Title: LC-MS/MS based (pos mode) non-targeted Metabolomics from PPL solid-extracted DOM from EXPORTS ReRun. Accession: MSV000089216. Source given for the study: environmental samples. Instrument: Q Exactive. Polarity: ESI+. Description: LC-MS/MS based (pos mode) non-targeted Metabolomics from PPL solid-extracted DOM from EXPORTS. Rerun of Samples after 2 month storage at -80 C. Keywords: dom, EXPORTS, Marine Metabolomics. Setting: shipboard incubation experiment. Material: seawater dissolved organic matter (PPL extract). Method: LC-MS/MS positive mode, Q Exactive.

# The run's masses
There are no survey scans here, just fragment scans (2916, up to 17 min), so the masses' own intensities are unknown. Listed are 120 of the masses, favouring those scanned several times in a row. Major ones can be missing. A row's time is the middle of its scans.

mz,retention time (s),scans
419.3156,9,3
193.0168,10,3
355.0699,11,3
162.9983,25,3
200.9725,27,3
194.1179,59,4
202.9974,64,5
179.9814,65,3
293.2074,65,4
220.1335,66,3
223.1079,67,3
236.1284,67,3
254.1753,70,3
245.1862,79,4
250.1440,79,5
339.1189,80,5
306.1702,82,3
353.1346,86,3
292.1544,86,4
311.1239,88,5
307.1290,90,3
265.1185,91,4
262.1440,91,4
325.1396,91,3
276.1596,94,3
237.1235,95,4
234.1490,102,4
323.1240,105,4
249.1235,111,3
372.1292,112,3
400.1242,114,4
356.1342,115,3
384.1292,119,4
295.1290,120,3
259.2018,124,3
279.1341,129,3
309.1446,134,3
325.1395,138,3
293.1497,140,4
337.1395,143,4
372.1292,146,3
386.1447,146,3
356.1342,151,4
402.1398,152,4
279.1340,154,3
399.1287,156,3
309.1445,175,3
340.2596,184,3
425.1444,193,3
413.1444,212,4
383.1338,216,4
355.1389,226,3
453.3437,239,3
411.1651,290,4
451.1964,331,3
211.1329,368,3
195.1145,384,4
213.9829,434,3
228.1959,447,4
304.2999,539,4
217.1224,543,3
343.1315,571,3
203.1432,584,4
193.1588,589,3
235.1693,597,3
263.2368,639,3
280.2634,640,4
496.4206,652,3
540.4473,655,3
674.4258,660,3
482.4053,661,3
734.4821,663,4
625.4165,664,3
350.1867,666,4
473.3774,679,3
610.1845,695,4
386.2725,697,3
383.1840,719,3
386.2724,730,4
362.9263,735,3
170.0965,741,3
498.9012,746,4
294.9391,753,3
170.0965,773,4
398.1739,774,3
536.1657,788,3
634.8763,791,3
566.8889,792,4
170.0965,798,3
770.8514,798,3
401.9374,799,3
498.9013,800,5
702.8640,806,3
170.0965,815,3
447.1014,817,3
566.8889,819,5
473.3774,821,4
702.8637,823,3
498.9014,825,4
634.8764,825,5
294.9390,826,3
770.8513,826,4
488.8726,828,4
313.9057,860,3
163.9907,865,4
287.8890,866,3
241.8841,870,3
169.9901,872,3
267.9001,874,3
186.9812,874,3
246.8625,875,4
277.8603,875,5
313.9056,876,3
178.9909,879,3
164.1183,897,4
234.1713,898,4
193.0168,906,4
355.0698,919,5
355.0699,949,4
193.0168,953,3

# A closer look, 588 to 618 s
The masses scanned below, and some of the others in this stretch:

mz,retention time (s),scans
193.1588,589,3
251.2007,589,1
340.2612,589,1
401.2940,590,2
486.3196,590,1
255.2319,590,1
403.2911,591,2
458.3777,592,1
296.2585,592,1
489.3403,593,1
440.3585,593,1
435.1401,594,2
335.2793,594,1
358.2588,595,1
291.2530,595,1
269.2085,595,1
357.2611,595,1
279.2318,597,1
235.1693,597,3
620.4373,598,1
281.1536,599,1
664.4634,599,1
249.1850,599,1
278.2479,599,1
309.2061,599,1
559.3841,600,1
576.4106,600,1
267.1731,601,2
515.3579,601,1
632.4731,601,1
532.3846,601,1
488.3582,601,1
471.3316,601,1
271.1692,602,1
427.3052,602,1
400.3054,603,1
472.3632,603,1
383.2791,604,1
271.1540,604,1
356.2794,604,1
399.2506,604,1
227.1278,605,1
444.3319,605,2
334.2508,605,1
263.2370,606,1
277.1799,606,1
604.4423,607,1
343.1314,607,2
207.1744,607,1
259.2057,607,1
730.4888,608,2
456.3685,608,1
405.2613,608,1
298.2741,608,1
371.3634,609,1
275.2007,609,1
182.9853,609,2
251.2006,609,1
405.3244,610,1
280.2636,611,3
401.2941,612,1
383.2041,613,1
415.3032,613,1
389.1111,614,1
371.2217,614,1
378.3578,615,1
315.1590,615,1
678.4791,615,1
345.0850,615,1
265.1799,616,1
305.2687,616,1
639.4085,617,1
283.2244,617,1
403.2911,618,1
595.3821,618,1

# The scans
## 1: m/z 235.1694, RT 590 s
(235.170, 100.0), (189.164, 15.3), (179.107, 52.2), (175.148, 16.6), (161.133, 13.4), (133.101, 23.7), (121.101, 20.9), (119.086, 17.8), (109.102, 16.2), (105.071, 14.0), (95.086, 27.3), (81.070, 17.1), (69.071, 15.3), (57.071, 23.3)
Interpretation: Likely formula C15H22O2 ([M+H]+, ion C15H23O2+). Estimated probability 0.93.
Peaks: m/z 235.170 C15H23O2+ precursor | m/z 189.164 C14H21+ loss of CH2O2 | m/z 179.107 C11H15O2+ loss of C4H8 | m/z 175.148 C13H19+ loss of C2H4O2 | m/z 161.133 C12H17+ loss of C3H6O2 | m/z 133.101 C10H13+ loss of C5H10O2 | m/z 121.101 C9H13+ loss of C6H10O2 | m/z 119.086 C9H11+ loss of C6H12O2 | m/z 109.102 C8H13+ loss of C7H10O2 | m/z 105.071 C8H9+ loss of C7H14O2 | m/z 95.086 C7H11+ loss of C8H12O2 | m/z 81.070 C6H9+ loss of C9H14O2 | m/z 69.071 C5H9+ loss of C10H14O2 | m/z 57.071 C4H9+ loss of C11H14O2
Ranked candidates for C15H22O2 [M+H]+: 3,5-Ditert-butyl-4-hydroxybenzaldehyde, CC(C)(C)c1cc(C=O)cc(C(C)(C)C)c1O: 21% | 3,5-Di-tert-butylsalicylaldehyde, CC(C)(C)c1cc(C=O)c(O)c(C(C)(C)C)c1: 13% | 3,5-Di-tert-butylbenzoic acid, CC(C)(C)c1cc(C(=O)O)cc(C(C)(C)C)c1: 4% | other: 62%

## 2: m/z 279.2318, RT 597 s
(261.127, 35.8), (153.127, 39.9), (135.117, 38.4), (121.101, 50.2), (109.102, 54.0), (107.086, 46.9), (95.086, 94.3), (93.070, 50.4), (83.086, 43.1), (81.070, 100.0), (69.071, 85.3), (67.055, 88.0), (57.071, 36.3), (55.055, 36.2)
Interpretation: The ion is C18H31O2+. Estimated probability 1.00. Likely class: Fatty Acyls.
Peaks: m/z 153.127 C10H17O+ loss of C8H14O | m/z 135.117 C10H15+ loss of C8H16O2 | m/z 121.101 C9H13+ loss of C9H18O2 | m/z 109.102 C8H13+ loss of C10H18O2 | m/z 107.086 C8H11+ loss of C10H20O2 | m/z 95.086 C7H11+ loss of C11H20O2 | m/z 93.070 C7H9+ loss of C11H22O2 | m/z 83.086 C6H11+ loss of C12H20O2 | m/z 81.070 C6H9+ loss of C12H22O2 | m/z 69.071 C5H9+ | m/z 67.055 C5H7+ | m/z 57.071 C4H9+ | m/z 55.055 C4H7+

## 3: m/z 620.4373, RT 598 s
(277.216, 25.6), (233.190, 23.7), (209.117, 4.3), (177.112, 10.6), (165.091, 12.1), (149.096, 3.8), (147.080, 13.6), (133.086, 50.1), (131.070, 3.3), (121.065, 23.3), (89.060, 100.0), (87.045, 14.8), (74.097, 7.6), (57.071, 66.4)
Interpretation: Likely formula C32H58O10 ([M+NH4]+, ion C32H62NO10+). Estimated probability 0.98.
Peaks: m/z 277.216 C18H29O2+ | m/z 233.190 C16H25O+ | m/z 209.117 C12H17O3+ | m/z 177.112 C8H17O4+ | m/z 165.091 C10H13O2+ | m/z 147.080 C10H11O+ | m/z 133.086 C6H13O3+ | m/z 121.065 C8H9O+ | m/z 89.060 C4H9O2+ | m/z 87.045 C4H7O2+ | m/z 57.071 C4H9+
Ranked candidates for C32H58O10 [M+NH4]+: Igepal CA, CC(C)(C)CC(C)(C)c1ccc(OCCOCCOCCOCCOCCOCCOCCOCCOCCO)cc1: 48% | CCCCCCCCc1ccc(OCCOCCOCCOCCOCCOCCOCCOCCOCCO)cc1: 10% | other: 42%

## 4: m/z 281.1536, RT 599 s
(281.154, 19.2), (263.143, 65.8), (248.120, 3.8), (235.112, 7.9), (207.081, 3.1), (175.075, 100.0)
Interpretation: Likely formula C19H20O2 ([M+H]+, ion C19H21O2+). Estimated probability 0.84.
Peaks: m/z 281.154 C19H21O2+ precursor | m/z 263.143 C19H19O+ loss of H2O | m/z 235.112 C17H15O+ loss of C2H6O | m/z 175.075 C11H11O2+ loss of C8H10

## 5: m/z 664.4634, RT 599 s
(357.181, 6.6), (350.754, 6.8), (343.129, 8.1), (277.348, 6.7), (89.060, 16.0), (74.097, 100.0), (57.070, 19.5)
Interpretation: The ion is C34H66NO11+. This scan alone may not settle the call. Estimated probability 0.98.
Peaks: m/z 89.060 C4H9O2+ | m/z 57.070 C4H9+

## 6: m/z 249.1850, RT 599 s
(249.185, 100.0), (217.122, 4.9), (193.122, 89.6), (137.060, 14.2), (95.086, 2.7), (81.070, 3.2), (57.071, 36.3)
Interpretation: Tentatively 3',5'-Bis(tert-butyl)-4'-hydroxyacetophenone, CC(=O)c1cc(C(C)(C)C)c(O)c(C(C)(C)C)c1 (C16H24O2, [M+H]+). Estimated probability 0.63.
Peaks: m/z 249.185 C16H25O2+ precursor | m/z 193.122 C12H17O2+ loss of C4H8 | m/z 137.060 C8H9O2+ loss of C8H16 | m/z 57.071 C4H9+ loss of C12H16O2
Ranked candidates for C16H24O2 [M+H]+: 3',5'-Bis(tert-butyl)-4'-hydroxyacetophenone, CC(=O)c1cc(C(C)(C)C)c(O)c(C(C)(C)C)c1: 63% | other: 37%

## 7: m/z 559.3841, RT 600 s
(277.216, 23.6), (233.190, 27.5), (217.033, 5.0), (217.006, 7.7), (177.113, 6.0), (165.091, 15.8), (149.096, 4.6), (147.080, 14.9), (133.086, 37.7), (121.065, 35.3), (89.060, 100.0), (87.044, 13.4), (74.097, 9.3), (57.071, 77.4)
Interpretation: Likely Anapoe-X-114, CC(C)(C)CC(C)(C)c1ccc(OCCOCCOCCOCCOCCOCCOCCOCCO)cc1 (C30H54O9, [M+H]+). Estimated probability 0.70. Likely class: Benzene and substituted derivatives.
Peaks: m/z 233.190 C16H25O+ from *CCOc1ccc(C(C)(C)CC(C)(C)C)cc1 | m/z 177.113 C8H17O4+ from *CCOCCOCCOCCO | m/z 165.091 C10H13O2+ | m/z 149.096 C10H13O+ | m/z 147.080 C10H11O+ | m/z 133.086 C6H13O3+ from *CCOCCOCCO | m/z 121.065 C8H9O+ | m/z 89.060 C4H9O2+ from *CCOCCO | m/z 87.044 C4H7O2+ | m/z 57.071 C4H9+ from *C(C)(C)C
Ranked candidates for C30H54O9 [M+H]+: Anapoe-X-114, CC(C)(C)CC(C)(C)c1ccc(OCCOCCOCCOCCOCCOCCOCCOCCO)cc1: 70% | other: 30%

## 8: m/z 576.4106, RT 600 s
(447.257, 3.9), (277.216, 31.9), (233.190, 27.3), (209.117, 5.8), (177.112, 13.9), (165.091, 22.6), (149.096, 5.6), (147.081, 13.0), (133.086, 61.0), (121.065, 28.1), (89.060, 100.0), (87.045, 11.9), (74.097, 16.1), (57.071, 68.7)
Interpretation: Comes out with scan 7, and the two masses fit one molecule, C30H54O9, as [M+H]+ there and [M+NH4]+ here. Tentatively Anapoe-X-114, CC(C)(C)CC(C)(C)c1ccc(OCCOCCOCCOCCOCCOCCOCCOCCO)cc1 (C30H54O9, [M+NH4]+). Estimated probability 0.53.
Peaks: m/z 277.216 C18H29O2+ | m/z 233.190 C16H25O+ | m/z 209.117 C12H17O3+ | m/z 177.112 C8H17O4+ | m/z 165.091 C10H13O2+ | m/z 149.096 C10H13O+ | m/z 147.081 C10H11O+ | m/z 133.086 C6H13O3+ | m/z 121.065 C8H9O+ | m/z 89.060 C4H9O2+ | m/z 87.045 C4H7O2+ | m/z 57.071 C4H9+
Ranked candidates for C30H54O9 [M+NH4]+: Anapoe-X-114, CC(C)(C)CC(C)(C)c1ccc(OCCOCCOCCOCCOCCOCCOCCOCCO)cc1: 53% | CCCCCCCCc1ccc(OCCOCCOCCOCCOCCOCCOCCOCCO)cc1: 11% | other: 36%

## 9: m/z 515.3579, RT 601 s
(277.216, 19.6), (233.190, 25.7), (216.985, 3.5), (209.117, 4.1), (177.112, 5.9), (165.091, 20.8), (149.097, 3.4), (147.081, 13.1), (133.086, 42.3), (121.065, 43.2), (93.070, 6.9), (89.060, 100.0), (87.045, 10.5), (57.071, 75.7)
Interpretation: Likely CC(C)(C)CC(C)(C)c1ccc(OCCOCCOCCOCCOCCOCCOCCO)cc1 (C28H50O8, [M+H]+). Estimated probability 0.72. Likely class: Benzene and substituted derivatives.
Peaks: m/z 277.216 C18H29O2+ from *CCOCCOc1ccc(C(C)(C)CC(C)(C)C)cc1 | m/z 233.190 C16H25O+ from *CCOc1ccc(C(C)(C)CC(C)(C)C)cc1 | m/z 209.117 C12H17O3+ | m/z 165.091 C10H13O2+ | m/z 147.081 C10H11O+ | m/z 121.065 C8H9O+ | m/z 93.070 C7H9+ | m/z 87.045 C4H7O2+ | m/z 57.071 C4H9+ from *C(C)(C)C
Ranked candidates for C28H50O8 [M+H]+: CC(C)(C)CC(C)(C)c1ccc(OCCOCCOCCOCCOCCOCCOCCO)cc1: 72% | other: 28%

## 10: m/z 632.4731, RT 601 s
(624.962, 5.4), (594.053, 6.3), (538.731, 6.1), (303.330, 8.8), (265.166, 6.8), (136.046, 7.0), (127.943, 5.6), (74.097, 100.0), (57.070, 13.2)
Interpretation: By mass alone: 74.097 C4H12N+, 57.070 C4H9+. Tentative formulas, best first: C34H66NO9+, score 0.46.

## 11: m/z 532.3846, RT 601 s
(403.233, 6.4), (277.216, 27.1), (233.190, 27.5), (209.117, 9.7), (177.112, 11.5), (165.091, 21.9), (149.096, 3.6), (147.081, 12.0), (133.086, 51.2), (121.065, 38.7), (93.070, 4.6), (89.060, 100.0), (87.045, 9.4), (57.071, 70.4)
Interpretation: Elutes with scan 9, and together they fit one molecule, C28H50O8, as [M+H]+ there and [M+NH4]+ here. Likely CC(C)(C)CC(C)(C)c1ccc(OCCOCCOCCOCCOCCOCCOCCO)cc1 (C28H50O8, [M+NH4]+). Estimated probability 0.78.
Peaks: m/z 403.233 C20H35O8+ from *c1ccc(OCCOCCOCCOCCOCCOCCOCCO)cc1 | m/z 277.216 C18H29O2+ from *CCOCCOc1ccc(C(C)(C)CC(C)(C)C)cc1 | m/z 233.190 C16H25O+ from *CCOc1ccc(C(C)(C)CC(C)(C)C)cc1 | m/z 209.117 C12H17O3+ | m/z 165.091 C10H13O2+ | m/z 147.081 C10H11O+ | m/z 121.065 C8H9O+ | m/z 93.070 C7H9+ | m/z 87.045 C4H7O2+ | m/z 57.071 C4H9+ from *C(C)(C)C
Ranked candidates for C28H50O8 [M+NH4]+: CC(C)(C)CC(C)(C)c1ccc(OCCOCCOCCOCCOCCOCCOCCO)cc1: 78% | other: 22%

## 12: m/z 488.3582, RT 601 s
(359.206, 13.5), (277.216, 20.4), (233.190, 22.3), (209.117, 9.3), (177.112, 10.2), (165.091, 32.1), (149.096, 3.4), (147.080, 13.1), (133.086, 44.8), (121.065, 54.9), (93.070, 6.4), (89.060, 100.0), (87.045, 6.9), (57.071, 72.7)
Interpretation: Likely CC(C)(C)CC(C)(C)c1ccc(OCCOCCOCCOCCOCCOCCO)cc1 (C26H46O7, [M+NH4]+). Estimated probability 0.78.
Peaks: m/z 233.190 C16H25O+ from *CCOc1ccc(C(C)(C)CC(C)(C)C)cc1 | m/z 209.117 C12H17O3+ | m/z 165.091 C10H13O2+ | m/z 147.080 C10H11O+ | m/z 121.065 C8H9O+ | m/z 93.070 C7H9+ | m/z 87.045 C4H7O2+ | m/z 57.071 C4H9+ from *C(C)(C)C
Ranked candidates for C26H46O7 [M+NH4]+: CC(C)(C)CC(C)(C)c1ccc(OCCOCCOCCOCCOCCOCCO)cc1: 78% | other: 22%

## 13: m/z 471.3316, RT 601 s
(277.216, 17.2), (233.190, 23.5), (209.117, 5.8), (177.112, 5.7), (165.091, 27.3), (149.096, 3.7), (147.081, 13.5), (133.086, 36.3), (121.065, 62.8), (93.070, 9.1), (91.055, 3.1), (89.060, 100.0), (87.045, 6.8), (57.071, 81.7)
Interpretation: Appears at about the same time as scan 12, and together they fit one molecule, C26H46O7, as [M+NH4]+ there and [M+H]+ here. Likely CC(C)(C)CC(C)(C)c1ccc(OCCOCCOCCOCCOCCOCCO)cc1 (C26H46O7, [M+H]+). Estimated probability 0.77. Likely class: Benzene and substituted derivatives.
Peaks: m/z 277.216 C18H29O2+ from *CCOCCOc1ccc(C(C)(C)CC(C)(C)C)cc1 | m/z 233.190 C16H25O+ from *CCOc1ccc(C(C)(C)CC(C)(C)C)cc1 | m/z 209.117 C12H17O3+ | m/z 165.091 C10H13O2+ | m/z 147.081 C10H11O+ | m/z 121.065 C8H9O+ | m/z 93.070 C7H9+ | m/z 87.045 C4H7O2+ | m/z 57.071 C4H9+ from *C(C)(C)C
Ranked candidates for C26H46O7 [M+H]+: CC(C)(C)CC(C)(C)c1ccc(OCCOCCOCCOCCOCCOCCO)cc1: 77% | other: 23%

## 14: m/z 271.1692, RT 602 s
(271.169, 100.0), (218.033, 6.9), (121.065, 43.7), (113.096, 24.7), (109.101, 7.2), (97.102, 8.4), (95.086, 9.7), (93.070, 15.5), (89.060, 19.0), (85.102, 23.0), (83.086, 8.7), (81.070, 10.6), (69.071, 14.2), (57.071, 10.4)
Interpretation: The ion is C18H23O2+. Estimated probability 0.96.
Peaks: m/z 271.169 C18H23O2+ precursor | m/z 121.065 C8H9O+ loss of C10H14O | m/z 113.096 C7H13O+ loss of C11H10O | m/z 109.101 C8H13+ loss of C10H10O2 | m/z 97.102 C7H13+ loss of C11H10O2 | m/z 95.086 C7H11+ loss of C11H12O2 | m/z 93.070 C7H9+ loss of C11H14O2 | m/z 85.102 C6H13+ loss of C12H10O2 | m/z 83.086 C6H11+ loss of C12H12O2 | m/z 81.070 C6H9+ loss of C12H14O2 | m/z 69.071 C5H9+ | m/z 57.071 C4H9+

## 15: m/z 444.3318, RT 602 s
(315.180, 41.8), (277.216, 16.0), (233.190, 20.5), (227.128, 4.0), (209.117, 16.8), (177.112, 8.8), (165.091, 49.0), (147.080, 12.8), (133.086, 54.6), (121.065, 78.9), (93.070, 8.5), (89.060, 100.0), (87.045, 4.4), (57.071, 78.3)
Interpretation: Likely CC(C)(C)CC(C)(C)c1ccc(OCCOCCOCCOCCOCCO)cc1 (C24H42O6, [M+NH4]+). Estimated probability 0.77. Likely class: Benzene and substituted derivatives.
Peaks: m/z 233.190 C16H25O+ from *CCOc1ccc(C(C)(C)CC(C)(C)C)cc1 | m/z 209.117 C12H17O3+ | m/z 165.091 C10H13O2+ | m/z 147.080 C10H11O+ | m/z 121.065 C8H9O+ | m/z 93.070 C7H9+ | m/z 87.045 C4H7O2+ | m/z 57.071 C4H9+ from *C(C)(C)C
Ranked candidates for C24H42O6 [M+NH4]+: CC(C)(C)CC(C)(C)c1ccc(OCCOCCOCCOCCOCCO)cc1: 77% | other: 23%

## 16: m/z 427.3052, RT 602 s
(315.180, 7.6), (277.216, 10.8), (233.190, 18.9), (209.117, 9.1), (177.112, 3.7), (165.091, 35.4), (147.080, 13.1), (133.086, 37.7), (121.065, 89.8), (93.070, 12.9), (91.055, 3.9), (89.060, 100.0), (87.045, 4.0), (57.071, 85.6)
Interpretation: Comes out with scan 15, and together they fit one molecule, C24H42O6, as [M+NH4]+ there and [M+H]+ here. Tentatively CC(C)(C)CC(C)(C)c1ccc(OCCOCCOCCOCCOCCO)cc1 (C24H42O6, [M+H]+). Estimated probability 0.69. Likely class: Benzene and substituted derivatives.
Peaks: m/z 277.216 C18H29O2+ loss of C6H14O4 | m/z 233.190 C16H25O+ loss of C8H18O5 | m/z 209.117 C12H17O3+ | m/z 165.091 C10H13O2+ | m/z 147.080 C10H11O+ | m/z 121.065 C8H9O+ | m/z 93.070 C7H9+ | m/z 87.045 C4H7O2+ | m/z 57.071 C4H9+
Ranked candidates for C24H42O6 [M+H]+: CC(C)(C)CC(C)(C)c1ccc(OCCOCCOCCOCCOCCO)cc1: 69% | other: 31%

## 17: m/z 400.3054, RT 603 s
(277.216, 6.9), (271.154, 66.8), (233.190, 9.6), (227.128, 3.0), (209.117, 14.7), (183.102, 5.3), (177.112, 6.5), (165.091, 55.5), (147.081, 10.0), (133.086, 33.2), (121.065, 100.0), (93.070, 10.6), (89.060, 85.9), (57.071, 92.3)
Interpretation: Likely Triton X-45(n=4), CC(C)(C)CC(C)(C)c1ccc(OCCOCCOCCOCCO)cc1 (C22H38O5, [M+NH4]+). Estimated probability 0.79.
Peaks: m/z 271.154 C14H23O5+ from *c1ccc(OCCOCCOCCOCCO)cc1 | m/z 209.117 C12H17O3+ | m/z 183.102 C10H15O3+ | m/z 165.091 C10H13O2+ | m/z 147.081 C10H11O+ | m/z 121.065 C8H9O+ | m/z 93.070 C7H9+ | m/z 57.071 C4H9+ from *C(C)(C)C
Ranked candidates for C22H38O5 [M+NH4]+: Triton X-45(n=4), CC(C)(C)CC(C)(C)c1ccc(OCCOCCOCCOCCO)cc1: 79% | other: 21%

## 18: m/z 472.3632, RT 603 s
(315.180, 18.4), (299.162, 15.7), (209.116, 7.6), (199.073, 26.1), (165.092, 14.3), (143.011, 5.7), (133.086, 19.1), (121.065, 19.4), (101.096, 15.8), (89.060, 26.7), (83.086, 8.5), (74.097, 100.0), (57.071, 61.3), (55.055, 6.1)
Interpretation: By mass alone: 165.092 C10H13O2+, 133.086 C6H13O3+, 121.065 C8H9O+, 101.096 C6H13O+, 89.060 C4H9O2+, 83.086 C6H11+, 74.097 C4H12N+. Often a marker: 133.086 (polyethylene glycol unit), 89.060 (polyethylene glycol unit); isomers are possible.

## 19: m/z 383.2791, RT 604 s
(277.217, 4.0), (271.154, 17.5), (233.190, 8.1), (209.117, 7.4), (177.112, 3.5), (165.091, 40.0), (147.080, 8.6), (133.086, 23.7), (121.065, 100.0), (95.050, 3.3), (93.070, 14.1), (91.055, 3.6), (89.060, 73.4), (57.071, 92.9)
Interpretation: Elutes with scan 17, and the two masses fit one molecule, C22H38O5, as [M+NH4]+ there and [M+H]+ here. Likely Triton X-45(n=4), CC(C)(C)CC(C)(C)c1ccc(OCCOCCOCCOCCO)cc1 (C22H38O5, [M+H]+). Estimated probability 0.77. Likely class: Benzene and substituted derivatives.
Peaks: m/z 271.154 C14H23O5+ from *c1ccc(OCCOCCOCCOCCO)cc1 | m/z 233.190 C16H25O+ from *CCOc1ccc(C(C)(C)CC(C)(C)C)cc1 | m/z 209.117 C12H17O3+ loss of C10H22O2 | m/z 165.091 C10H13O2+ | m/z 147.080 C10H11O+ | m/z 121.065 C8H9O+ | m/z 93.070 C7H9+ | m/z 57.071 C4H9+ from *C(C)(C)C
Ranked candidates for C22H38O5 [M+H]+: Triton X-45(n=4), CC(C)(C)CC(C)(C)c1ccc(OCCOCCOCCOCCO)cc1: 77% | other: 23%

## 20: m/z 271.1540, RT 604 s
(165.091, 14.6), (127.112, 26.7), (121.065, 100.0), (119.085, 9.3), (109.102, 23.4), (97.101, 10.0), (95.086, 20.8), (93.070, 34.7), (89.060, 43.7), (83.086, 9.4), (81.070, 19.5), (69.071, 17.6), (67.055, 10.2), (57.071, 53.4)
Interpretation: The ion is C14H23O5+. May be an in-source fragment. Estimated probability 0.93.
Peaks: m/z 165.091 C10H13O2+ loss of C4H10O3 | m/z 127.112 C8H15O+ loss of C6H8O4 | m/z 121.065 C8H9O+ loss of C6H14O4 | m/z 119.085 C9H11+ loss of C5H12O5 | m/z 109.102 C8H13+ loss of C6H10O5 | m/z 97.101 C7H13+ loss of C7H10O5 | m/z 95.086 C7H11+ loss of C7H12O5 | m/z 93.070 C7H9+ loss of C7H14O5 | m/z 89.060 C4H9O2+ loss of C10H14O3 | m/z 83.086 C6H11+ loss of C8H12O5 | m/z 81.070 C6H9+ loss of C8H14O5 | m/z 69.071 C5H9+ | m/z 67.055 C5H7+ | m/z 57.071 C4H9+

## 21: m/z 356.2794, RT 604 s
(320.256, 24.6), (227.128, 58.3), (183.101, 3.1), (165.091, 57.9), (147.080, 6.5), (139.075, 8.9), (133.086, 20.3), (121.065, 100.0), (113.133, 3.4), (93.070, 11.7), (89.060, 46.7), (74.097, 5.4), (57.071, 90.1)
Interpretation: Likely CC(C)(C)CC(C)(C)c1ccc(OCCOCCOCCO)cc1 (C20H34O4, [M+NH4]+). Estimated probability 0.72. Likely class: Benzene and substituted derivatives.
Peaks: m/z 227.128 C12H19O4+ from *c1ccc(OCCOCCOCCO)cc1 | m/z 165.091 C10H13O2+ | m/z 147.080 C10H11O+ | m/z 139.075 C8H11O2+ | m/z 121.065 C8H9O+ | m/z 93.070 C7H9+ | m/z 57.071 C4H9+ from *C(C)(C)C
Ranked candidates for C20H34O4 [M+NH4]+: CC(C)(C)CC(C)(C)c1ccc(OCCOCCOCCO)cc1: 72% | other: 28%

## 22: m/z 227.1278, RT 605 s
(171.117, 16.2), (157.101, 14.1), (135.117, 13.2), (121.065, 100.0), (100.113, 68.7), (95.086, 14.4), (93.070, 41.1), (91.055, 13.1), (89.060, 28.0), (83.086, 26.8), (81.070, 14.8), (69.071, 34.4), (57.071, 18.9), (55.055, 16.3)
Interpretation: Tentatively 2-[2-(2-phenoxyethoxy)ethoxy]ethanol, OCCOCCOCCOc1ccccc1 (C12H18O4, [M+H]+). Estimated probability 0.59.
Peaks: m/z 135.117 C10H15+ loss of C2H4O4 | m/z 121.065 C8H9O+ loss of C4H10O3 | m/z 95.086 C7H11+ loss of C5H8O4 | m/z 93.070 C7H9+ loss of C5H10O4 | m/z 91.055 C7H7+ loss of C5H12O4 | m/z 89.060 C4H9O2+ loss of C8H10O2 | m/z 83.086 C6H11+ loss of C6H8O4 | m/z 81.070 C6H9+ loss of C6H10O4 | m/z 69.071 C5H9+ loss of C7H10O4 | m/z 57.071 C4H9+ loss of C8H10O4 | m/z 55.055 C4H7+ loss of C8H12O4
Ranked candidates for C12H18O4 [M+H]+: 2-[2-(2-phenoxyethoxy)ethoxy]ethanol, OCCOCCOCCOc1ccccc1: 59% | other: 41%

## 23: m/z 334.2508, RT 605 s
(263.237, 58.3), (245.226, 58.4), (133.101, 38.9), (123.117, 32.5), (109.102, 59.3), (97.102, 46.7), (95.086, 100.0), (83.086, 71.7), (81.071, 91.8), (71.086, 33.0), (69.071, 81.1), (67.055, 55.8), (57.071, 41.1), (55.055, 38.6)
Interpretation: By mass alone: 123.117 C9H15+, 109.102 C8H13+, 97.102 C7H13+, 95.086 C7H11+, 83.086 C6H11+, 81.071 C6H9+, 69.071 C5H9+, 67.055 C5H7+, 57.071 C4H9+.

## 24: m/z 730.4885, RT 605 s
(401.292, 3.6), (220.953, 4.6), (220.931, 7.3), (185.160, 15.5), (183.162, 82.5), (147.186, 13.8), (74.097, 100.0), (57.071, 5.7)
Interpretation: By mass alone: 74.097 C4H12N+, 57.071 C4H9+. Tentative formulas, best first: C42H68NO9+, score 0.46.

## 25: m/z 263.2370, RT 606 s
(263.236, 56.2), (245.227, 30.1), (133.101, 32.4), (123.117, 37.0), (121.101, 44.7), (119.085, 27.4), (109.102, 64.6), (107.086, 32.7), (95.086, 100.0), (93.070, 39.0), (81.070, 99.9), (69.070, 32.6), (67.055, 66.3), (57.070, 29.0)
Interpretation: The ion is C18H31O+. Estimated probability 1.00.
Peaks: m/z 263.236 C18H31O+ precursor | m/z 245.227 C18H29+ loss of H2O | m/z 133.101 C10H13+ loss of C8H18O | m/z 123.117 C9H15+ loss of C9H16O | m/z 121.101 C9H13+ loss of C9H18O | m/z 119.085 C9H11+ loss of C9H20O | m/z 109.102 C8H13+ loss of C10H18O | m/z 107.086 C8H11+ loss of C10H20O | m/z 95.086 C7H11+ loss of C11H20O | m/z 93.070 C7H9+ loss of C11H22O | m/z 81.070 C6H9+ loss of C12H22O | m/z 69.070 C5H9+ loss of C13H22O | m/z 67.055 C5H7+ loss of C13H24O | m/z 57.070 C4H9+

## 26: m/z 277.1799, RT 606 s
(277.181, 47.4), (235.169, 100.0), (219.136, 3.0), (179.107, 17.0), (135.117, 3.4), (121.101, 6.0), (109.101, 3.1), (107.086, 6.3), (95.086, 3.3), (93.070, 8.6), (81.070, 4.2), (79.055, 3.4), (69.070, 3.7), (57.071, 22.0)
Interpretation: The ion is C17H25O3+. Estimated probability 1.00.
Peaks: m/z 277.181 C17H25O3+ precursor | m/z 235.169 C15H23O2+ loss of C2H2O | m/z 179.107 C11H15O2+ loss of C6H10O | m/z 121.101 C9H13+ loss of C8H12O3 | m/z 107.086 C8H11+ loss of C9H14O3 | m/z 93.070 C7H9+ loss of C10H16O3 | m/z 81.070 C6H9+ loss of C11H16O3 | m/z 57.071 C4H9+

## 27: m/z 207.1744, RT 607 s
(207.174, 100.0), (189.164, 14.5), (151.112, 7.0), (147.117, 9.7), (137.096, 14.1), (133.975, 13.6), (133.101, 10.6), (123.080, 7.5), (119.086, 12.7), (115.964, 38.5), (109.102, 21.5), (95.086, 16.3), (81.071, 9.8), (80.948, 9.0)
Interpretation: Likely formula C14H22O ([M+H]+, ion C14H23O+). Estimated probability 0.75.
Peaks: m/z 207.174 C14H23O+ precursor | m/z 189.164 C14H21+ loss of H2O | m/z 151.112 C10H15O+ loss of C4H8 | m/z 147.117 C11H15+ loss of C3H8O | m/z 137.096 C9H13O+ loss of C5H10 | m/z 133.101 C10H13+ loss of C4H10O | m/z 123.080 C8H11O+ loss of C6H12 | m/z 119.086 C9H11+ loss of C5H12O | m/z 109.102 C8H13+ loss of C6H10O | m/z 95.086 C7H11+ loss of C7H12O | m/z 81.071 C6H9+ loss of C8H14O

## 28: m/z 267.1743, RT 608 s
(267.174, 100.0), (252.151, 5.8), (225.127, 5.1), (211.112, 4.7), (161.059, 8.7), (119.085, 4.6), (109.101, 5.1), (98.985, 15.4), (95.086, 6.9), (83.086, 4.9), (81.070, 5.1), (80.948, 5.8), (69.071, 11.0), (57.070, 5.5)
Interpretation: Best ion formula, uncertain: C19H23O+. The call may need more than this one scan. Estimated probability 0.82.
Peaks: m/z 267.174 C19H23O+ precursor | m/z 211.112 C15H15O+ loss of C4H8 | m/z 119.085 C9H11+ loss of C10H12O | m/z 109.101 C8H13+ loss of C11H10O | m/z 95.086 C7H11+ loss of C12H12O | m/z 83.086 C6H11+ loss of C13H12O | m/z 81.070 C6H9+ loss of C13H14O | m/z 69.071 C5H9+ loss of C14H14O | m/z 57.070 C4H9+

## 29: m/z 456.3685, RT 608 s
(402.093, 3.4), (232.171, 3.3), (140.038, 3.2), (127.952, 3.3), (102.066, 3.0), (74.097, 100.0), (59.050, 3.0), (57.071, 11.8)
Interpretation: Best ion formula, uncertain: C26H50NO5+. Estimated probability 0.58.
Peaks: m/z 74.097 C4H12N+ | m/z 57.071 C4H9+

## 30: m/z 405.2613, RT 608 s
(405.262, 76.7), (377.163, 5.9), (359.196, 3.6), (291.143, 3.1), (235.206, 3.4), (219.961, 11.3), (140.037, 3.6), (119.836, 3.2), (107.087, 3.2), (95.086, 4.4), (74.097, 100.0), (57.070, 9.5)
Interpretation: Best ion formula, uncertain: C22H38NaO5+. This ion alone may not settle the call. Much of the strong signal is not assigned to this ion.

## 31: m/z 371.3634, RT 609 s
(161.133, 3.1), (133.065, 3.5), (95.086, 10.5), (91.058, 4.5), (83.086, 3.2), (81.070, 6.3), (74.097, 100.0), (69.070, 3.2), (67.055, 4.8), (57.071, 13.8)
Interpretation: Best ion formula, uncertain: C22H47N2O2+. Estimated probability 0.86.
Peaks: m/z 95.086 C7H11+ | m/z 81.070 C6H9+ | m/z 74.097 C4H12N+ | m/z 67.055 C5H7+ | m/z 57.071 C4H9+

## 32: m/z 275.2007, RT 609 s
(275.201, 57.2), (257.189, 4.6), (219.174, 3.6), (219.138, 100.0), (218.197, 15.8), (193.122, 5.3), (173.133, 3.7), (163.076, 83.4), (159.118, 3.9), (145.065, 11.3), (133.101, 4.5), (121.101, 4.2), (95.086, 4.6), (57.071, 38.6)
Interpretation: Likely formula C18H26O2 ([M+H]+, ion C18H27O2+). Estimated probability 0.89.
Peaks: m/z 275.201 C18H27O2+ precursor | m/z 219.138 C14H19O2+ loss of C4H8 | m/z 193.122 C12H17O2+ loss of C6H10 | m/z 163.076 C10H11O2+ loss of C8H16 | m/z 145.065 C10H9O+ loss of C8H18O | m/z 133.101 C10H13+ loss of C8H14O2 | m/z 121.101 C9H13+ loss of C9H14O2 | m/z 95.086 C7H11+ loss of C11H16O2 | m/z 57.071 C4H9+
Ranked candidates for C18H26O2 [M+H]+: 4-(3,5-ditert-butyl-4-hydroxyphenyl)but-3-en-2-one, CC(=O)C=Cc1cc(C(C)(C)C)c(O)c(C(C)(C)C)c1: 20% | 3-(3,5-ditert-butyl-4-hydroxyphenyl)-2-methylprop-2-enal, CC(C=O)=Cc1cc(C(C)(C)C)c(O)c(C(C)(C)C)c1: 15% | other: 65%

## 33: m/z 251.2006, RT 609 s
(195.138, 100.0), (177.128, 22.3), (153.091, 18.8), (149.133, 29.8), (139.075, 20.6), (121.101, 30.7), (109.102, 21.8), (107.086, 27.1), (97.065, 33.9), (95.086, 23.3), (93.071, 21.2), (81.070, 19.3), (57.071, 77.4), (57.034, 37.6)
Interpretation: The ion is C16H27O2+. Estimated probability 1.00.
Peaks: m/z 195.138 C12H19O2+ loss of C4H8 | m/z 177.128 C12H17O+ loss of C4H10O | m/z 153.091 C9H13O2+ loss of C7H14 | m/z 149.133 C11H17+ loss of C5H10O2 | m/z 139.075 C8H11O2+ loss of C8H16 | m/z 121.101 C9H13+ loss of C7H14O2 | m/z 109.102 C8H13+ loss of C8H14O2 | m/z 107.086 C8H11+ loss of C8H16O2 | m/z 97.065 C6H9O+ loss of C10H18O | m/z 95.086 C7H11+ loss of C9H16O2 | m/z 93.071 C7H9+ loss of C9H18O2 | m/z 81.070 C6H9+ loss of C10H18O2 | m/z 57.071 C4H9+ loss of C12H18O2 | m/z 57.034 C3H5O+ loss of C13H22O

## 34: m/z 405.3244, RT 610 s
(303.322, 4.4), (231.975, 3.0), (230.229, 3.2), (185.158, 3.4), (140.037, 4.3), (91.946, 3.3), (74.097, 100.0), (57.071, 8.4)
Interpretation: By mass alone: 74.097 C4H12N+, 57.071 C4H9+.

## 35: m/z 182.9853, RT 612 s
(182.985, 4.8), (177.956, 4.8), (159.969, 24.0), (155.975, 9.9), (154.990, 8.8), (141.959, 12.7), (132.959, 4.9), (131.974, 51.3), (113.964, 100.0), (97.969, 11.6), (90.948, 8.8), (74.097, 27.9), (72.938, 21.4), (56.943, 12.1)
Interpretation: Reads as inorganic or metal-containing ion. Estimated probability 0.80.

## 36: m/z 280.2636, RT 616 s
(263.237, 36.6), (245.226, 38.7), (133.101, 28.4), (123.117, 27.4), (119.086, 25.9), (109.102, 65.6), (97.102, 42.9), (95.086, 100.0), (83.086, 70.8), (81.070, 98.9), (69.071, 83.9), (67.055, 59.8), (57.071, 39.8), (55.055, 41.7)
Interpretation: A weak lead: FA 18:2 amide, C18H33NO, [M+H]+. Estimated probability 0.66.
Peaks: m/z 263.237 C18H31O+ loss of NH3 | m/z 245.226 C18H29+ loss of H2O + NH3 | m/z 133.101 C10H13+ | m/z 123.117 C9H15+ loss of C9H19NO | m/z 119.086 C9H11+ | m/z 109.102 C8H13+ loss of C10H21NO | m/z 97.102 C7H13+ loss of C11H21NO | m/z 95.086 C7H11+ loss of C11H23NO | m/z 83.086 C6H11+ loss of C12H23NO | m/z 81.070 C6H9+ loss of C12H25NO | m/z 69.071 C5H9+ | m/z 67.055 C5H7+ | m/z 57.071 C4H9+ | m/z 55.055 C4H7+

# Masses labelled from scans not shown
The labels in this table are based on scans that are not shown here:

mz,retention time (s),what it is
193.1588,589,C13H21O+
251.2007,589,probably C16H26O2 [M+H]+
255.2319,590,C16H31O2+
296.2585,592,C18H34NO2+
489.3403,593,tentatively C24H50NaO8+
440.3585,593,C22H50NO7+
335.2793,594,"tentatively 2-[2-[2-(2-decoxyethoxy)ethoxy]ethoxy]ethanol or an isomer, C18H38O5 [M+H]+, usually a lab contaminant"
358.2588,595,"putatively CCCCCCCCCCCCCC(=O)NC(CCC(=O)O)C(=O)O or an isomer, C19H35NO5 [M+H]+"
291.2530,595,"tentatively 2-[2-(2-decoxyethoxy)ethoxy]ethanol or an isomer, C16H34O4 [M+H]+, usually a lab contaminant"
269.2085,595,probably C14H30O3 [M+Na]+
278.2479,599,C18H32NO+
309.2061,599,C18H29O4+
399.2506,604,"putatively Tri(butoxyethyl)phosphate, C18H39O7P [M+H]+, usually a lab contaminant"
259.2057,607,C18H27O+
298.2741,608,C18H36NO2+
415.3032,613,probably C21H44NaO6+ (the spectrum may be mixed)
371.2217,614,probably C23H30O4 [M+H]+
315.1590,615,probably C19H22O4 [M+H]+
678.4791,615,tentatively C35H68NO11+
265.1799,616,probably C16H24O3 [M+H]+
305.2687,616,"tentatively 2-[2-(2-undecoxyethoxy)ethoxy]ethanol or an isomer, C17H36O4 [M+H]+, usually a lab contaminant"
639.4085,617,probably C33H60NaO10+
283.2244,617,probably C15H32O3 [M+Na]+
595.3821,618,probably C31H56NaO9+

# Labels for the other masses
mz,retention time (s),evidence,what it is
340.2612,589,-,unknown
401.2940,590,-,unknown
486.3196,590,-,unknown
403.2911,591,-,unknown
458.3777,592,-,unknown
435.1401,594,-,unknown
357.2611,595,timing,"probably [M+Na]+ of the molecule that gives 335.2793 (C18H38O5), usually a lab contaminant"
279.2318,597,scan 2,C18H31O2+
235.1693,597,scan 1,probably C15H22O2 [M+H]+
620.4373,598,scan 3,"probably C32H58O10 [M+NH4]+, in a PEG-type series, so probably a contaminant"
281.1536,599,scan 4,probably C19H20O2 [M+H]+
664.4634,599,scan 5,"probably C34H66NO11+, in a PEG-type series, so probably a contaminant"
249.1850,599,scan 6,"tentatively 3',5'-Bis(tert-butyl)-4'-hydroxyacetophenone, C16H24O2 [M+H]+, usually a lab contaminant"
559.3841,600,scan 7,"likely Anapoe-X-114, C30H54O9 [M+H]+, usually a lab contaminant"
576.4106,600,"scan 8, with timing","probably [M+NH4]+ of the molecule that gives 559.3841 (likely Anapoe-X-114), usually a lab contaminant"
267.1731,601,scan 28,tentatively C19H23O+
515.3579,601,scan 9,"likely CC(C)(C)CC(C)(C)c1ccc(OCCOCCOCCOCCOCCOCCOCCO)cc1, C28H50O8 [M+H]+, usually a lab contaminant"
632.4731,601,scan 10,unknown
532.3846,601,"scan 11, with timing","probably [M+NH4]+ of the molecule that gives 515.3579 (C28H50O8), usually a lab contaminant"
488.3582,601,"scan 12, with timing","probably [M+NH4]+ of the molecule that gives 471.3316 (C26H46O7), usually a lab contaminant"
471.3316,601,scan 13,"likely CC(C)(C)CC(C)(C)c1ccc(OCCOCCOCCOCCOCCOCCO)cc1, C26H46O7 [M+H]+, usually a lab contaminant"
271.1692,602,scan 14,C18H23O2+
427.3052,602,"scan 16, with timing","probably [M+H]+ of the molecule that gives 444.3319 (likely CC(C)(C)CC(C)(C)c1ccc(OCCOCCOCCOCCOCCO)cc1), usually a lab contaminant"
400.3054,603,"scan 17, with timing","probably [M+NH4]+ of the molecule that gives 383.2791 (likely Triton X-45(n=4)), usually a lab contaminant"
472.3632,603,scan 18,unknown
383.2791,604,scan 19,"likely Triton X-45(n=4), C22H38O5 [M+H]+, usually a lab contaminant"
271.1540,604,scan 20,C14H23O5+
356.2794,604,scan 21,"likely CC(C)(C)CC(C)(C)c1ccc(OCCOCCOCCO)cc1, C20H34O4 [M+NH4]+, usually a lab contaminant"
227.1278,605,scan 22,"tentatively 2-[2-(2-phenoxyethoxy)ethoxy]ethanol, C12H18O4 [M+H]+, usually a lab contaminant"
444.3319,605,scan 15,"likely CC(C)(C)CC(C)(C)c1ccc(OCCOCCOCCOCCOCCO)cc1, C24H42O6 [M+NH4]+, usually a lab contaminant"
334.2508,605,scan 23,unknown
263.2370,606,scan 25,C18H31O+
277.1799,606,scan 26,C17H25O3+
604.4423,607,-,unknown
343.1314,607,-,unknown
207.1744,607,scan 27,probably C14H22O [M+H]+
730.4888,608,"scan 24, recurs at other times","unknown (perhaps background, or a peak's tail)"
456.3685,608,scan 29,tentatively C26H50NO5+
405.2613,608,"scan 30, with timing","probably [M+Na]+ of the molecule that gives 383.2791 (likely Triton X-45(n=4)), usually a lab contaminant"
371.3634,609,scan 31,tentatively C22H47N2O2+
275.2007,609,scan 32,probably C18H26O2 [M+H]+
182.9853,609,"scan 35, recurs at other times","probably an inorganic or metal-containing ion (perhaps background, or a peak's tail)"
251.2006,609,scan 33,C16H27O2+
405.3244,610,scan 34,unknown
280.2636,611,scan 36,"tentatively FA 18:2 amide, C18H33NO [M+H]+"
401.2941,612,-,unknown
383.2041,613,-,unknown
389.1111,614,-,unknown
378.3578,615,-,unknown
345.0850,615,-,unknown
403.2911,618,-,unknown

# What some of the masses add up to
- At 594 s, 2 masses probably come from one molecule, tentatively 2-[2-[2-(2-decoxyethoxy)ethoxy]ethoxy]ethanol or an isomer (C18H38O5), usually a lab contaminant: 335.2793 [M+H]+ and 357.2611 [M+Na]+.
- At 600 s, 2 masses probably come from one molecule, likely Anapoe-X-114 (C30H54O9), usually a lab contaminant: 559.3841 [M+H]+ and 576.4106 [M+NH4]+.
- At 601 s, 2 masses probably come from one molecule, likely CC(C)(C)CC(C)(C)c1ccc(OCCOCCOCCOCCOCCOCCOCCO)cc1 (C28H50O8), usually a lab contaminant: 515.3579 [M+H]+ and 532.3846 [M+NH4]+.
- At 601 s, 2 masses probably come from one molecule, likely CC(C)(C)CC(C)(C)c1ccc(OCCOCCOCCOCCOCCOCCO)cc1 (C26H46O7), usually a lab contaminant: 471.3316 [M+H]+ and 488.3582 [M+NH4]+.
- At 604 s, 3 masses probably come from one molecule, likely Triton X-45(n=4) (C22H38O5), usually a lab contaminant: 383.2791 [M+H]+, 405.2613 [M+Na]+ and 400.3054 [M+NH4]+.
- At 605 s, 2 masses probably come from one molecule, likely CC(C)(C)CC(C)(C)c1ccc(OCCOCCOCCOCCOCCO)cc1 (C24H42O6), usually a lab contaminant: 444.3319 [M+NH4]+ and 427.3052 [M+H]+.